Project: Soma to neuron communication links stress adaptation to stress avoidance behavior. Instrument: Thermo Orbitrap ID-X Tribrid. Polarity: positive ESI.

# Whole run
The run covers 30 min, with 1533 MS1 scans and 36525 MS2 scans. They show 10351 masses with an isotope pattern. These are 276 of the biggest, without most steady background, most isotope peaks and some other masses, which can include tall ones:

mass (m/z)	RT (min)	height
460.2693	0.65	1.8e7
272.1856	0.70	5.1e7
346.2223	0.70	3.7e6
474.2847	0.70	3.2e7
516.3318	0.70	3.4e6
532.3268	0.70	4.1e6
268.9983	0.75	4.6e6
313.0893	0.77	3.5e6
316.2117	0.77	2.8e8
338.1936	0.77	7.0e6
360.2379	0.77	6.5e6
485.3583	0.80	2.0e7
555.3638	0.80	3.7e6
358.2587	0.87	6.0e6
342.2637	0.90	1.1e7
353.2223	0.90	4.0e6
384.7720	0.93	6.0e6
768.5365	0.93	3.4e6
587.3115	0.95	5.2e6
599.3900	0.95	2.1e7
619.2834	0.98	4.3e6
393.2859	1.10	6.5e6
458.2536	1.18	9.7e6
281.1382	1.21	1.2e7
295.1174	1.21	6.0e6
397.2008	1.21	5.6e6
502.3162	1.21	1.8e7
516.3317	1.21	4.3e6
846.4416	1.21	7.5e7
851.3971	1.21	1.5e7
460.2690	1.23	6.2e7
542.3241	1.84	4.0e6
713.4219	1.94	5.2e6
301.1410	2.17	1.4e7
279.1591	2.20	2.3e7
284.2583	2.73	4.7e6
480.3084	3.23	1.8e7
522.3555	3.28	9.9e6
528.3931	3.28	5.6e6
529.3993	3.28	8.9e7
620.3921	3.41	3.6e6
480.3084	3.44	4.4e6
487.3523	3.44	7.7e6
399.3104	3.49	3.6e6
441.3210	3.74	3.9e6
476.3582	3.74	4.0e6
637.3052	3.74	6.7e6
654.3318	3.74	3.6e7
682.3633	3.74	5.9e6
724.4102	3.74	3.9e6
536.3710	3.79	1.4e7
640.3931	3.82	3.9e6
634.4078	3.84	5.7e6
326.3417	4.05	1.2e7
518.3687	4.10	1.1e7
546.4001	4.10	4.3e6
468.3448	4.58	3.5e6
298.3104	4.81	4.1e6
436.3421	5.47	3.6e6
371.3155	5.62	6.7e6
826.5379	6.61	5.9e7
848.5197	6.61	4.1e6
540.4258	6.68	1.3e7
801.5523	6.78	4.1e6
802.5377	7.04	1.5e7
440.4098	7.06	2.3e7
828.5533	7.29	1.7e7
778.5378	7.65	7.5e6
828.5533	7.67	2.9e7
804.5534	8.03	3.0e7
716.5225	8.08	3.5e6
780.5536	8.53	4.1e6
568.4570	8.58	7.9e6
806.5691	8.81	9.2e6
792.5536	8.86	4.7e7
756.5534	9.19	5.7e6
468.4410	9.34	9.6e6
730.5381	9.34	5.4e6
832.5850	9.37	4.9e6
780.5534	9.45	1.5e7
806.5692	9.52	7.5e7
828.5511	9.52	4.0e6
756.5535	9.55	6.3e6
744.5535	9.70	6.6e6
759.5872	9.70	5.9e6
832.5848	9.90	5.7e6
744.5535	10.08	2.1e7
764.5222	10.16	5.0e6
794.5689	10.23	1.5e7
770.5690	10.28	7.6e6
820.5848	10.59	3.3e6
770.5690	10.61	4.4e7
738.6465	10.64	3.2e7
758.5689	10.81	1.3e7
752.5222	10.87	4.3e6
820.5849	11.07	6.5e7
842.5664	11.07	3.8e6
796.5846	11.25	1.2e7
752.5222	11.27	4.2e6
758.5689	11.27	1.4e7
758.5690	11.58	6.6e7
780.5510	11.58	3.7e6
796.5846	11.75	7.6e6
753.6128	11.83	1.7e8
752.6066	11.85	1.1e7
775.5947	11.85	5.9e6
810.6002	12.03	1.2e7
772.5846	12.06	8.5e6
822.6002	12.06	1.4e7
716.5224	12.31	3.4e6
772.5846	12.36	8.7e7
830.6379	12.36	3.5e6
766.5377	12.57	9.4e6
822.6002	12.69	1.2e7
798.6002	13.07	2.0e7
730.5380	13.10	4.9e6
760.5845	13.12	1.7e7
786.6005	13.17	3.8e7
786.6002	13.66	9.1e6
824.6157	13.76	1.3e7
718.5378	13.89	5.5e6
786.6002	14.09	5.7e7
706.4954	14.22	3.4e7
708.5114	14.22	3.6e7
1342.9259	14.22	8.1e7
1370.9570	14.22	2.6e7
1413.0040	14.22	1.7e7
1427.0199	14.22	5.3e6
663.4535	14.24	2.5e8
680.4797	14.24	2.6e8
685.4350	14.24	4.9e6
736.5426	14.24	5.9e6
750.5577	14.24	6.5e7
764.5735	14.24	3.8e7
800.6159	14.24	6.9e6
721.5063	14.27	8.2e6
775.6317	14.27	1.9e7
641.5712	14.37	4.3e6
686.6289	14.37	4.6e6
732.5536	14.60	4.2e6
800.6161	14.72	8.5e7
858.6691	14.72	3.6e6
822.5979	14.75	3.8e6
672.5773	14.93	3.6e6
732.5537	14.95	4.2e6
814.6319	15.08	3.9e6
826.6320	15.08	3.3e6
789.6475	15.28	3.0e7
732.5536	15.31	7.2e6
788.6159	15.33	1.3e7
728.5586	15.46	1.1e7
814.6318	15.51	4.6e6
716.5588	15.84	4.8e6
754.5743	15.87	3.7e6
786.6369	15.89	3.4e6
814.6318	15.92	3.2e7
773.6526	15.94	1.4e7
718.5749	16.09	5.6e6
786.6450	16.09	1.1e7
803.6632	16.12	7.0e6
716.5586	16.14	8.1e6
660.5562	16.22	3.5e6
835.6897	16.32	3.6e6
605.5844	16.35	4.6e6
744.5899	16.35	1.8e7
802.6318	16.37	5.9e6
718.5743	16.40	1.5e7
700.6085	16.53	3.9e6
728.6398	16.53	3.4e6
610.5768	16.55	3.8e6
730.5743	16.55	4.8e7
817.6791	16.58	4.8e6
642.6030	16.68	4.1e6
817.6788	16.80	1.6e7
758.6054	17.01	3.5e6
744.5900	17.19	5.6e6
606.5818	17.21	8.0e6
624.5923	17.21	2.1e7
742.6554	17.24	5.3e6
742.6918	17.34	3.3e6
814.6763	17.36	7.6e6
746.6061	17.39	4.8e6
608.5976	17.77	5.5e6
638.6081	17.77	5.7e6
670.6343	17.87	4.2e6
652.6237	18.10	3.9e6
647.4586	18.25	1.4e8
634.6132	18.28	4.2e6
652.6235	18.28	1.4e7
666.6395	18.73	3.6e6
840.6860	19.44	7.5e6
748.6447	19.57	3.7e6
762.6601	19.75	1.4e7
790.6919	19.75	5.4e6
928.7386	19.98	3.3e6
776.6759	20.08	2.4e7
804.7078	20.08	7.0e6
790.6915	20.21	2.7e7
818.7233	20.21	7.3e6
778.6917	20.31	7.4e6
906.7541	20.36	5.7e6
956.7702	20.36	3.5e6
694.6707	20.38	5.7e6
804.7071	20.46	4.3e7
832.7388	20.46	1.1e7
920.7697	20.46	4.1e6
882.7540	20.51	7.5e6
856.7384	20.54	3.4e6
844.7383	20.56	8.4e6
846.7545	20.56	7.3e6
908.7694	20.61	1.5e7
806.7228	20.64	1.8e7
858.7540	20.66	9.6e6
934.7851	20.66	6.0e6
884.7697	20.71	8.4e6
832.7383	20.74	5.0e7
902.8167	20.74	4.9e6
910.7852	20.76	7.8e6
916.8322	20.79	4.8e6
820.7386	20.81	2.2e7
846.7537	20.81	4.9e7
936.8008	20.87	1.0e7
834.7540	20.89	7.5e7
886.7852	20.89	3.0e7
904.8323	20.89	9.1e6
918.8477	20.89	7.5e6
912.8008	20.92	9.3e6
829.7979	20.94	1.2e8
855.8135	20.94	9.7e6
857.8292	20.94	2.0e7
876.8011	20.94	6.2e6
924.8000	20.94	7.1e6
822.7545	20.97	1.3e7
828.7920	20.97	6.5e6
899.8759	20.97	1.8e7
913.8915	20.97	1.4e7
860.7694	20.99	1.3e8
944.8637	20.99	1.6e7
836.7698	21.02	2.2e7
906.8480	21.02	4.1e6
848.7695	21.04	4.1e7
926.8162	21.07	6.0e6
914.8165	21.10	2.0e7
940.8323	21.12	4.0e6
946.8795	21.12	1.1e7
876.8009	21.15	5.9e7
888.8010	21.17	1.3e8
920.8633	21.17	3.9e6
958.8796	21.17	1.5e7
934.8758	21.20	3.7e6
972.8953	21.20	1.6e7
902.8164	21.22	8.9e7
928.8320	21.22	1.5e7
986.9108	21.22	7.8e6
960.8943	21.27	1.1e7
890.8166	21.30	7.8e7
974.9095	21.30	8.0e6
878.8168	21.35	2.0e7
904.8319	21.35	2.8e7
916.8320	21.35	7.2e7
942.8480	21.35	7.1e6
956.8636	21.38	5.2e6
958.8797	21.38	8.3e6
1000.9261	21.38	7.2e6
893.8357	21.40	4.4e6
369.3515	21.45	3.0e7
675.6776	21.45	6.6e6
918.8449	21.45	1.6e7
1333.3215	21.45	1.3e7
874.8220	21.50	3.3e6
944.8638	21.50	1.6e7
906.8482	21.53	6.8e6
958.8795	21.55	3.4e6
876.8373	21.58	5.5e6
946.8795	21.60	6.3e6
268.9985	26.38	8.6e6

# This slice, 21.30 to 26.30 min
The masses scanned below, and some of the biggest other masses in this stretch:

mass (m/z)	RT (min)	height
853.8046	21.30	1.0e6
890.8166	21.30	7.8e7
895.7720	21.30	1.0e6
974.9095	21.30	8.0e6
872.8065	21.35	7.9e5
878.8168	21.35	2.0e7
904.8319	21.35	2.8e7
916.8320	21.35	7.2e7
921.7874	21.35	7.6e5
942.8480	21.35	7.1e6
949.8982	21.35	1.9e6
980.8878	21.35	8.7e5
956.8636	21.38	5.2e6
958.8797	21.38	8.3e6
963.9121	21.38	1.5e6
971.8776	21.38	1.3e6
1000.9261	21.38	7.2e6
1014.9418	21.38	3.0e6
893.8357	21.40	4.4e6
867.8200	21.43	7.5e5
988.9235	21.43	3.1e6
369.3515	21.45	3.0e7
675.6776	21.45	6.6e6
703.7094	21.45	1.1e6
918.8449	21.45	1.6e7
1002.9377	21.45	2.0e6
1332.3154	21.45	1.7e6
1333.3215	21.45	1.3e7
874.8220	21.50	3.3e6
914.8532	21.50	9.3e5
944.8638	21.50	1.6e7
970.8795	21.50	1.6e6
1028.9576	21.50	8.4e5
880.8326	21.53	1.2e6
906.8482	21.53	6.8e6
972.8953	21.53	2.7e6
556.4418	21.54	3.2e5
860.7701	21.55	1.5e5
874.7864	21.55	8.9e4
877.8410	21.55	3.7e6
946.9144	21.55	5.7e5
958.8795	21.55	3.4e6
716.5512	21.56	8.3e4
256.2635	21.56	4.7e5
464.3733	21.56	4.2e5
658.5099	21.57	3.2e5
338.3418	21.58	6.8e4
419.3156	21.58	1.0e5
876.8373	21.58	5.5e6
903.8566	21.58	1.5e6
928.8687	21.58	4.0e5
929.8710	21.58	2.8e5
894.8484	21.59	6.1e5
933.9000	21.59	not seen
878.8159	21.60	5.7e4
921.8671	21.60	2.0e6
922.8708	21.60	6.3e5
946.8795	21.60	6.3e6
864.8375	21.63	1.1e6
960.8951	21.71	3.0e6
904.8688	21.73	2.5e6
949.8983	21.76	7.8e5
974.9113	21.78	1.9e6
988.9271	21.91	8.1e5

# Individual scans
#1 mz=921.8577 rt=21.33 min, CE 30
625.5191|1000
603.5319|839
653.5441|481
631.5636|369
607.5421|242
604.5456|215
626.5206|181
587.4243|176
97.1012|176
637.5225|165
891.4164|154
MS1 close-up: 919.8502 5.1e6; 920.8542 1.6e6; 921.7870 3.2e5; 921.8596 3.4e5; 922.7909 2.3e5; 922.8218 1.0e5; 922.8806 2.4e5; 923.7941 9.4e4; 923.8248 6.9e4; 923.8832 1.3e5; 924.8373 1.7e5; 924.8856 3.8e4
Ion formula C57H113N2O6+; adduct and structure open. This ion alone may not settle the call.

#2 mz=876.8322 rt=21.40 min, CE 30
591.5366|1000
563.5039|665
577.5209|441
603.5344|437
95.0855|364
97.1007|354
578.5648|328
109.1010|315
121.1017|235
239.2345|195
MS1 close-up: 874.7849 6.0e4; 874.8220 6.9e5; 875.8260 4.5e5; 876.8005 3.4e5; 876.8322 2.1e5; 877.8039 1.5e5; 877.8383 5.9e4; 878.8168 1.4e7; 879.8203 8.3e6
Fragments with one fitting formula: 109.1010 C8H13+, 97.1007 C7H13+, 95.0855 C7H11+. Formula: undetermined. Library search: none. The spectrum may be mixed.

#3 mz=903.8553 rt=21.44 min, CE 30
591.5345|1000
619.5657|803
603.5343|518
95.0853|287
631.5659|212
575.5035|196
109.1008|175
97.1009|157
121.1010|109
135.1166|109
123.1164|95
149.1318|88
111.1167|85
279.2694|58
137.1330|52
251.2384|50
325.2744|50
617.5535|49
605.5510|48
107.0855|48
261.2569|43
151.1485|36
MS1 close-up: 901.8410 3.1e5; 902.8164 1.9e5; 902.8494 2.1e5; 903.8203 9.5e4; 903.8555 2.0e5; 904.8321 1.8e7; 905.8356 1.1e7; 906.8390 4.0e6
Best ion formula, uncertain: C58H112NO5+.

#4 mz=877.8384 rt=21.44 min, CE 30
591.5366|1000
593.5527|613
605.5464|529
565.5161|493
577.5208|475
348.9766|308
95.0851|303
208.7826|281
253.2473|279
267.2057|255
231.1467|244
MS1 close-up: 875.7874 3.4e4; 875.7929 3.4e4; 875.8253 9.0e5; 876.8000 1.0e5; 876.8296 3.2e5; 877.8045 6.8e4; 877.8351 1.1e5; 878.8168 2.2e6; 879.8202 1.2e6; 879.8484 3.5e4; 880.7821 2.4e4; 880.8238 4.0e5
Best ion formula, uncertain: C56H110NO5+. The selected precursor is its M+1 isotope peak.

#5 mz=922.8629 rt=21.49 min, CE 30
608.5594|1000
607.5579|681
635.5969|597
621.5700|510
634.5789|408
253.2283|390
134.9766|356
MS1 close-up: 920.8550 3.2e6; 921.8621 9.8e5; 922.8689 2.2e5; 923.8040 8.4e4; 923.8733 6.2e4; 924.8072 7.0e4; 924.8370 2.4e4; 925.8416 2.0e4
Best ion formula, uncertain: C58H114NO6+. The selected precursor is its M+2 isotope peak.

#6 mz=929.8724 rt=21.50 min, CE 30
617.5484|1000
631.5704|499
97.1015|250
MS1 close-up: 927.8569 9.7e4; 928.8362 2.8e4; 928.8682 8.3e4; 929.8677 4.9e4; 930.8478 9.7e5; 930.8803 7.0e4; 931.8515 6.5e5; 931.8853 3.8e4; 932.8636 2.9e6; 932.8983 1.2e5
Best ion formula, uncertain: C60H114NO5+.

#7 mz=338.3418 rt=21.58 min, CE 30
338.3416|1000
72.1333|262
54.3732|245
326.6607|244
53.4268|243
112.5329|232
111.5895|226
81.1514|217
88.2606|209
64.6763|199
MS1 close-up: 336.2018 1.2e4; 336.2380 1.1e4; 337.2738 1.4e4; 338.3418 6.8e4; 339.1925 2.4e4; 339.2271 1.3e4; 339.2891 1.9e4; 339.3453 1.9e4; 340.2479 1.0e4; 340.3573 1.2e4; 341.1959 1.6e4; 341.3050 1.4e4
Best ion formula, uncertain: C22H44NO+. A better scan would help confirm this. Some main peaks are unassigned, so the spectrum may be mixed.

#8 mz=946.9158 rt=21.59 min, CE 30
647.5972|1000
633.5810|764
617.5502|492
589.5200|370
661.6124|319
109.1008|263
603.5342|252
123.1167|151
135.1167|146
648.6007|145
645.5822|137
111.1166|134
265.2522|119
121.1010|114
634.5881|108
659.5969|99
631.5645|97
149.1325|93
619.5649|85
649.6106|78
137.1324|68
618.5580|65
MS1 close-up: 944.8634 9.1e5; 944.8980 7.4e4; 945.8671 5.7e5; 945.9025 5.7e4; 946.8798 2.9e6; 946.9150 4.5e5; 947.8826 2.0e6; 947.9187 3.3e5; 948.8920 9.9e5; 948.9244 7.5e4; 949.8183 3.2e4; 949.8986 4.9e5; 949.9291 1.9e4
Best ion formula, uncertain: C61H120NO5+. This ion alone may not settle the call. The spectrum may be mixed.
Assigned peaks:
- 109.1008 C8H13+
- 111.1166 C8H15+
- 121.1010 C9H13+
- 123.1167 C9H15+
- 135.1167 C10H15+
- 137.1324 C10H17+
- 149.1325 C11H17+
- 265.2522 C18H33O+
- 619.5649 C40H75O4+
- 633.5810 C41H77O4+
- 647.5972 C42H79O4+
- 649.6106 C42H81O4+
- 661.6124 C43H81O4+

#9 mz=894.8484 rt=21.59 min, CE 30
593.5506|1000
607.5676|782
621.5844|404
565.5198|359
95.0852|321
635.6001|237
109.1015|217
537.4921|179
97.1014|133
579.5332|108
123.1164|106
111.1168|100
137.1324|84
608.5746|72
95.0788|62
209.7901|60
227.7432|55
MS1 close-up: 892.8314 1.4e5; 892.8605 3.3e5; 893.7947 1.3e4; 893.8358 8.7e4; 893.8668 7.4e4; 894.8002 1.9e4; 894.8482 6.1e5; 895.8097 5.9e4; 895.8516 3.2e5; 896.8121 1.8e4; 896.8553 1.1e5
[M+NH4]+ of TG 53:0, C56H108O6 (rule-based lipid annotation).
Assigned peaks:
- 95.0852 C7H11+
- 97.1014 C7H13+
- 109.1015 C8H13+
- 111.1168 C8H15+
- 123.1164 C9H15+
- 137.1324 C10H17+
- 565.5198 C36H69O4+
- 579.5332 C37H71O4+
- 593.5506 C38H73O4+

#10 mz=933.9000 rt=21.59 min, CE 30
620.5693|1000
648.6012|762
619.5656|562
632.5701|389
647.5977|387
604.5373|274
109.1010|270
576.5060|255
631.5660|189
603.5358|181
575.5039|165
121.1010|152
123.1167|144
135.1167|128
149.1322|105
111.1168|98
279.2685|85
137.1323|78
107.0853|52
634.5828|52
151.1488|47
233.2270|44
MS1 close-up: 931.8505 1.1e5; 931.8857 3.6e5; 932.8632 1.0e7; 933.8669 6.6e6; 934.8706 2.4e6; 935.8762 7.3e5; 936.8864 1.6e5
Fragments with one fitting formula: 149.1322 C11H17+, 137.1323 C10H17+, 135.1167 C10H15+, 123.1167 C9H15+, 121.1010 C9H13+, 111.1168 C8H15+, 109.1010 C8H13+, 107.0853 C8H11+. Formula: undetermined. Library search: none.

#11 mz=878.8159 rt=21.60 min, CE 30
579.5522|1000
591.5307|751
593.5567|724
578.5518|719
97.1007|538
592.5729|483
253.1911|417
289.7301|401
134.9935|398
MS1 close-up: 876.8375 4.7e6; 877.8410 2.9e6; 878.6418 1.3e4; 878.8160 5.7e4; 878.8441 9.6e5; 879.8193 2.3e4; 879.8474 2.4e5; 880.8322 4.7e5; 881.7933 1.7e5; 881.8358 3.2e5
Best ion formula, uncertain: C55H108NO6+. The spectrum may be mixed.

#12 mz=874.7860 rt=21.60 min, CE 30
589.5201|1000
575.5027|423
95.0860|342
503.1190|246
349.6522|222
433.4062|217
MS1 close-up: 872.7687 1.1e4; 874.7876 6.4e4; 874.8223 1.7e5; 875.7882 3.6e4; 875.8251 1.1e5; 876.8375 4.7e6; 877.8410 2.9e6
Ion formula C55H104NO6+; adduct and structure open. The spectrum may be mixed.

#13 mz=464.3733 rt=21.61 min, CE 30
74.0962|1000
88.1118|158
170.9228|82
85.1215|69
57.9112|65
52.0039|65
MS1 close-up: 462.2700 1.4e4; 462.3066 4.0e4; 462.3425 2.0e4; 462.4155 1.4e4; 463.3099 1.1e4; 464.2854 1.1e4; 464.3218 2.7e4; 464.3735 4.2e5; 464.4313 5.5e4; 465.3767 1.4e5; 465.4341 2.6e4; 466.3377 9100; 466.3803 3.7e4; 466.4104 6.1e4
Best ion formula, uncertain: C28H50NO4+.
Assigned peaks:
- 74.0962 C4H12N+
- 88.1118 C5H14N+

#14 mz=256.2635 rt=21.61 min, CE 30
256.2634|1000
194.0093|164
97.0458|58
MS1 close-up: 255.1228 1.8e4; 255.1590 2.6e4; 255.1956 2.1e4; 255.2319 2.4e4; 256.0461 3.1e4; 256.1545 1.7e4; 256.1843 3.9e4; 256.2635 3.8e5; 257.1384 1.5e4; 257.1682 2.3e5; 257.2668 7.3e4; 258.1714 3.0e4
Best ion formula, uncertain: C16H34NO+. A better scan would help confirm this.

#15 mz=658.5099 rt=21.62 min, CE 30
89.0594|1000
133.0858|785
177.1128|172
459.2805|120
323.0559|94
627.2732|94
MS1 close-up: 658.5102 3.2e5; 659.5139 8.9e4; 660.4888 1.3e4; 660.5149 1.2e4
Likely formula C33H68O11 ([M+NH4]+, ion C33H72NO11+). Likely class: Organooxygen compounds.
Assigned peaks:
- 89.0594 C4H9O2+
- 133.0858 C6H13O3+
- 177.1128 C8H17O4+
- 459.2805 C20H43O11+
Possible structures for C33H68O11 [M+NH4]+ (probability):
- C13-Alcohol-10-ethoxylate, CCCCCCCCCCCCCOCCOCCOCCOCCOCCOCCOCCOCCOCCOCCO 23%
- CCCCCCCCCCCC(C)OCCOCCOCCOCCOCCOCCOCCOCCOCCOCCO 20%
- CC(C)CCCCCCCCCCOCCOCCOCCOCCOCCOCCOCCOCCOCCOCCO 5%
- other 52%

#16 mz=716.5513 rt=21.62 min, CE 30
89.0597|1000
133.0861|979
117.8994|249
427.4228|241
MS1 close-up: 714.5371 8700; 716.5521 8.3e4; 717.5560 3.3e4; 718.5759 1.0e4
Likely formula C36H74O12 ([M+NH4]+, ion C36H78NO12+).
Assigned peaks:
- 89.0597 C4H9O2+
- 133.0861 C6H13O3+

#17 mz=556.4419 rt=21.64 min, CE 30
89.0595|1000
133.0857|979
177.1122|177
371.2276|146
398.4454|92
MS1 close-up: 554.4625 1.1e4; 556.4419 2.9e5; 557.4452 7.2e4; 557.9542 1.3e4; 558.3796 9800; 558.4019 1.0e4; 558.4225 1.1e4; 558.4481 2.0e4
Likely Octaethylene glycol monododecyl ether, CCCCCCCCCCCCOCCOCCOCCOCCOCCOCCOCCOCCO or a close isomer (C28H58O9, [M+NH4]+). Likely class: Organooxygen compounds.
Assigned peaks:
- 89.0595 C4H9O2+
- 133.0857 C6H13O3+
- 177.1122 C8H17O4+
- 371.2276 C16H35O9+

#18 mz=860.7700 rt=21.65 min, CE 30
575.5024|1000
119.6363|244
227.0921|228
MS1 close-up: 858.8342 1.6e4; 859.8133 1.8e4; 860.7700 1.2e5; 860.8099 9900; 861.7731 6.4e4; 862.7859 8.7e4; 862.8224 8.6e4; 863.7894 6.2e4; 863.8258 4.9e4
Likely formula C54H98O6 ([M+NH4]+, ion C54H102NO6+). Likely class: Glycerolipids. A better scan would help confirm this.
Assigned peaks:
- 575.5024 C37H67O4+

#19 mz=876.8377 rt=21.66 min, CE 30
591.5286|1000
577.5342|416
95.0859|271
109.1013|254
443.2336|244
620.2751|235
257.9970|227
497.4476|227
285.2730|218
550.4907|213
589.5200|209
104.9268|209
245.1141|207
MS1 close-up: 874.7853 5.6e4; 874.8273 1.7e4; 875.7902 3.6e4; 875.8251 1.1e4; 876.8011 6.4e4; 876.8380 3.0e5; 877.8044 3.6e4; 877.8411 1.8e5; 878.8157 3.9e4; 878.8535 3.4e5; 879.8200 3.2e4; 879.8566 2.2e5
Best ion formula, uncertain: C56H110NO5+. A better scan would help confirm this. Some main peaks are unassigned, so the spectrum may be mixed.

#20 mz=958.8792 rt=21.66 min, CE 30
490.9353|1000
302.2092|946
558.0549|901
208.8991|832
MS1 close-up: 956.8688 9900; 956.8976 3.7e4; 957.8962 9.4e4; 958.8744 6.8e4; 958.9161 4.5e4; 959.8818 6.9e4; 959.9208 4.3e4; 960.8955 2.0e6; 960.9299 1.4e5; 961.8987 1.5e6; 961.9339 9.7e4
Best ion formula, uncertain: C61H116NO6+. Some main peaks are unassigned, so the spectrum may be mixed.

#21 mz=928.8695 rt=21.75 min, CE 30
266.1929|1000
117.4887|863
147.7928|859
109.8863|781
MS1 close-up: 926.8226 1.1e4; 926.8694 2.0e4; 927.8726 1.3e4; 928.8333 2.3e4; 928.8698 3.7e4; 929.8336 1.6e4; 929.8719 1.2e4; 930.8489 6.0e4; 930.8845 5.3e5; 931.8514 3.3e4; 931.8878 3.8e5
Best ion formula, uncertain: C60H114NO5+. A better scan would help confirm this. Some main peaks are unassigned, so the spectrum may be mixed.

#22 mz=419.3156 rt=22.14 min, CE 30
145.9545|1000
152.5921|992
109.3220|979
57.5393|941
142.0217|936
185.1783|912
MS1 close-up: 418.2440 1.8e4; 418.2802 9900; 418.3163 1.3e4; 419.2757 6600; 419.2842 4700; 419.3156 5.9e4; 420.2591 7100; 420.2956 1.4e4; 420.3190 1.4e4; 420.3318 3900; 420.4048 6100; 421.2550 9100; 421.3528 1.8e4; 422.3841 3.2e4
Ion formula C26H43O4+; adduct and structure open. A better scan would help confirm this. Some main peaks are unassigned, so the spectrum may be mixed.

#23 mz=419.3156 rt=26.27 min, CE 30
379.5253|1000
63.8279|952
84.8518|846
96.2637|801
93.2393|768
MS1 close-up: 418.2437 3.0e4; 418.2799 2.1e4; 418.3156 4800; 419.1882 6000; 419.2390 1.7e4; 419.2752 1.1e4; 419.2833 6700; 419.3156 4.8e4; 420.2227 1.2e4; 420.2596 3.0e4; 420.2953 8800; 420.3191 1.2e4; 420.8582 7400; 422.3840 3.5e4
Best ion formula, uncertain: C26H43O4+. A better scan would help confirm this. Some main peaks are unassigned, so the spectrum may be mixed.

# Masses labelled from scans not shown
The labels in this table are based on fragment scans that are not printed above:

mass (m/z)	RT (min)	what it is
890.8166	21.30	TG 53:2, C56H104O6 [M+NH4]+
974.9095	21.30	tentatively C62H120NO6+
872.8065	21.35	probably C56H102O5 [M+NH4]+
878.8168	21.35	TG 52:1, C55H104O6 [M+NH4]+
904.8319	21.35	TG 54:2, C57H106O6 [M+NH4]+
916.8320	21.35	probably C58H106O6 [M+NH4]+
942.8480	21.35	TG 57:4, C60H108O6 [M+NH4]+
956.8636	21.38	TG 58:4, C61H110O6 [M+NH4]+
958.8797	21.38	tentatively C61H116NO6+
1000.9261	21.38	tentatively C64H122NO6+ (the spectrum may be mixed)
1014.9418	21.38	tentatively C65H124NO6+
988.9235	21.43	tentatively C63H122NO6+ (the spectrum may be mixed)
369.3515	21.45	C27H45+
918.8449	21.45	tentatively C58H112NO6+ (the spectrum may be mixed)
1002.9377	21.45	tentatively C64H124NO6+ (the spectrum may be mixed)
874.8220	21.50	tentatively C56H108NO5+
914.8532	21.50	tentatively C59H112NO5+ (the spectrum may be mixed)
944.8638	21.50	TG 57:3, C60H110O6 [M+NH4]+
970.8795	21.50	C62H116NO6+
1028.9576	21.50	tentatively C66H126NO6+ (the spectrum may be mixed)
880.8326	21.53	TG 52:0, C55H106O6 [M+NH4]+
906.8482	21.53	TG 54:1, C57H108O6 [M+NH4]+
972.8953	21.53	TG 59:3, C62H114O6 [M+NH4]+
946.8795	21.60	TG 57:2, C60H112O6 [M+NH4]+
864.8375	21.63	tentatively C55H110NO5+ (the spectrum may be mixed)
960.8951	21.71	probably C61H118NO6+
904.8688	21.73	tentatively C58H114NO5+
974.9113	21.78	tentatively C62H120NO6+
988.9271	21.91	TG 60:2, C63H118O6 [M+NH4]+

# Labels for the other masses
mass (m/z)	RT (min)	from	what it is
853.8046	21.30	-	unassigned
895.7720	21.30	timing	probably [M+Na]+ of the molecule that gives 890.8166 (TG 53:2)
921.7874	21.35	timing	probably [M+Na]+ of the molecule that gives 916.8320 (C58H106O6)
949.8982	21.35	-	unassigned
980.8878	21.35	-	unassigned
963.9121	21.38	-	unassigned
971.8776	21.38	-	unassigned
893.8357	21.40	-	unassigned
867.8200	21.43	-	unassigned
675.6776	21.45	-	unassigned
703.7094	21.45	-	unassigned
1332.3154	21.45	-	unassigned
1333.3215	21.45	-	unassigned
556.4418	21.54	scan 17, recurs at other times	likely Octaethylene glycol monododecyl ether or an isomer, C28H58O9 [M+NH4]+, usually a lab contaminant (perhaps background, or a peak's tail)
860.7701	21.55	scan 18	probably C54H98O6 [M+NH4]+
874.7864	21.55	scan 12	probably C55H104NO6+ (the spectrum may be mixed)
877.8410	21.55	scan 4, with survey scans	probably an isotope peak of 876.8373
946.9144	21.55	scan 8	tentatively C61H120NO5+ (the spectrum may be mixed)
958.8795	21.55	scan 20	tentatively C61H116NO6+ (the spectrum may be mixed)
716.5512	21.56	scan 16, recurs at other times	probably C36H74O12 [M+NH4]+ (perhaps background, or a peak's tail)
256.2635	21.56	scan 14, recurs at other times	tentatively C16H34NO+ (perhaps background, or a peak's tail)
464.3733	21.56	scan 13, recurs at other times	tentatively C28H50NO4+ (perhaps background, or a peak's tail)
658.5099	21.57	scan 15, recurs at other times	probably C33H68O11 [M+NH4]+ (perhaps background, or a peak's tail)
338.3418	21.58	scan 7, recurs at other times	tentatively C22H44NO+ (the spectrum may be mixed) (perhaps background, or a peak's tail)
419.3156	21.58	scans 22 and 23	probably C26H43O4+ (the spectrum may be mixed)
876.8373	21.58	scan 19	tentatively C56H110NO5+ (the spectrum may be mixed)
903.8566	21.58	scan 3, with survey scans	probably an isotope peak of 902.8533
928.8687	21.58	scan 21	tentatively C60H114NO5+ (the spectrum may be mixed)
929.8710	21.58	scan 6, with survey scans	probably an isotope peak of 928.8687
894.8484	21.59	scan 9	TG 53:0, C56H108O6 [M+NH4]+
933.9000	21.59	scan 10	unassigned
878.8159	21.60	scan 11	tentatively C55H108NO6+ (the spectrum may be mixed)
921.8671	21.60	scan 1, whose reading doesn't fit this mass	unassigned
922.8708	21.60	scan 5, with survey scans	probably an isotope peak of 921.8671
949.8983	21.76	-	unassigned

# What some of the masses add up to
- At 21.30 min, 2 masses probably come from one molecule, TG 53:2 (C56H104O6): 890.8166 [M+NH4]+ and 895.7720 [M+Na]+.
- At 21.35 min, 2 masses probably come from one molecule, C58H106O6: 916.8320 [M+NH4]+ and 921.7874 [M+Na]+.